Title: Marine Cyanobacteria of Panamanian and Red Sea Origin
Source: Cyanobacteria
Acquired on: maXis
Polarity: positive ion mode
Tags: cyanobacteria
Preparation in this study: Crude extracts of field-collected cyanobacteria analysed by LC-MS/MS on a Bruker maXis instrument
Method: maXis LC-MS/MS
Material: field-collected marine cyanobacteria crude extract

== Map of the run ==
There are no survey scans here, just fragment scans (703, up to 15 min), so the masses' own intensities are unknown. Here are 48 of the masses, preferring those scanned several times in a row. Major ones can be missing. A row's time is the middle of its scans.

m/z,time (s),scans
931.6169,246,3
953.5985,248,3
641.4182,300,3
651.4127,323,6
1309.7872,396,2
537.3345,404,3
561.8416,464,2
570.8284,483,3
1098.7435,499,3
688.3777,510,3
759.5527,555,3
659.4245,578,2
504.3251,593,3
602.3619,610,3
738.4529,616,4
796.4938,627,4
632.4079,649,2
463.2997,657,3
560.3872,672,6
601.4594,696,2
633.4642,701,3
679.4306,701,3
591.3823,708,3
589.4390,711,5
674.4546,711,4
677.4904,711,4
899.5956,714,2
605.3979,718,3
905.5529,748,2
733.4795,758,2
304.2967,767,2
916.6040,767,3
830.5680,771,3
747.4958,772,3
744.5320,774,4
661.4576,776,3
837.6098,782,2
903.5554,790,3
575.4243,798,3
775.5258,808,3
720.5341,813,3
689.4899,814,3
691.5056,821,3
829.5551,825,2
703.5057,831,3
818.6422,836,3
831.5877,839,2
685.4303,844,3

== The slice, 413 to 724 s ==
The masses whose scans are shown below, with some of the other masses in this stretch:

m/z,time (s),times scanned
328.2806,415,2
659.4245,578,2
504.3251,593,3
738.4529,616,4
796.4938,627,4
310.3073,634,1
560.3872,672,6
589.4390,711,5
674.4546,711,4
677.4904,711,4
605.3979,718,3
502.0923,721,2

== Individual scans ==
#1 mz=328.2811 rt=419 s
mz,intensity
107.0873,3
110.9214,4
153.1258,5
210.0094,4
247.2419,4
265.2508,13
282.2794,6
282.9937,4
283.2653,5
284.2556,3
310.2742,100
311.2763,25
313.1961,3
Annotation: Ion C19H38NO3+, likely [M+H]+ of C19H37NO3; structure open.
Assigned peaks:
  m/z 153.1258 C10H17O+
  m/z 247.2419 C18H31+
  m/z 265.2508 C18H33O+ loss of CH5NO2
  m/z 282.2794 C18H36NO+ loss of CH2O2
  m/z 283.2653 C18H35O2+ loss of CH3NO
  m/z 310.2742 C19H36NO2+ loss of H2O

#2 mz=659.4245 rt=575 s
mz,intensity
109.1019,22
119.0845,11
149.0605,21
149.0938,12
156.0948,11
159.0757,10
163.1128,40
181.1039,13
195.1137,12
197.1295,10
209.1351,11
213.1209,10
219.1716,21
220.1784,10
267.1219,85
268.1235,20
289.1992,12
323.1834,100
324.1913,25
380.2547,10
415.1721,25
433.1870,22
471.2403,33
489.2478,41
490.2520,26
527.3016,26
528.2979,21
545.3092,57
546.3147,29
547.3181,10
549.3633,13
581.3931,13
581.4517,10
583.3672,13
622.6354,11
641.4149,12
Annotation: Best ion formula, uncertain: C42H59O6+. A better scan would help confirm this. Much of the strong signal is not assigned to this ion.

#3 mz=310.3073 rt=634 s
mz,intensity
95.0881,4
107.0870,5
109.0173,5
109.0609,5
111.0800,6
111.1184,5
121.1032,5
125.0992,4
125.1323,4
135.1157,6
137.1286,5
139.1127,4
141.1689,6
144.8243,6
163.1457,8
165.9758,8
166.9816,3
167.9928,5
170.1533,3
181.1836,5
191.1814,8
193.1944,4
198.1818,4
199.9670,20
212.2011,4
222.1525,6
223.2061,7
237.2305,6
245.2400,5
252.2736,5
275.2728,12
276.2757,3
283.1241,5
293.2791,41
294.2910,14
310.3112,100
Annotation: Best ion formula, uncertain: C20H40NO+.

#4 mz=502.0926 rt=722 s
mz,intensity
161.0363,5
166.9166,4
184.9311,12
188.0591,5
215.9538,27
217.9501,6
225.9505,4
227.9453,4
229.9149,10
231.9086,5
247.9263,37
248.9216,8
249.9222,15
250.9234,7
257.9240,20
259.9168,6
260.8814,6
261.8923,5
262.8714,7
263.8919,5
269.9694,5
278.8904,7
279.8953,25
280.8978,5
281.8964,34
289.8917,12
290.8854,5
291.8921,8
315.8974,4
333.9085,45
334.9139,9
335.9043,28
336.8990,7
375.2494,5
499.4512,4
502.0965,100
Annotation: Reads as inorganic or metal-containing ion.

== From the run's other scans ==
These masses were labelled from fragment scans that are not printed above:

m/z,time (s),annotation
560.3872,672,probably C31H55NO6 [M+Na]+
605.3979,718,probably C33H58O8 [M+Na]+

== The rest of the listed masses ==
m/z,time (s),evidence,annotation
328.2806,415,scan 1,probably C19H37NO3 [M+H]+
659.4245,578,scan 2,tentatively C42H59O6+ (the spectrum may be mixed)
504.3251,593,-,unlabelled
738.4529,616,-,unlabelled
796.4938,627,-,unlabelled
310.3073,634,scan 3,tentatively C20H40NO+
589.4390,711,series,"likely a PEG-type polymer or detergent, in a series with steps of C2H4O"
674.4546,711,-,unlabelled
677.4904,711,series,"likely a PEG-type polymer or detergent, in a series with steps of C2H4O"
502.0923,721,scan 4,probably an inorganic or metal-containing ion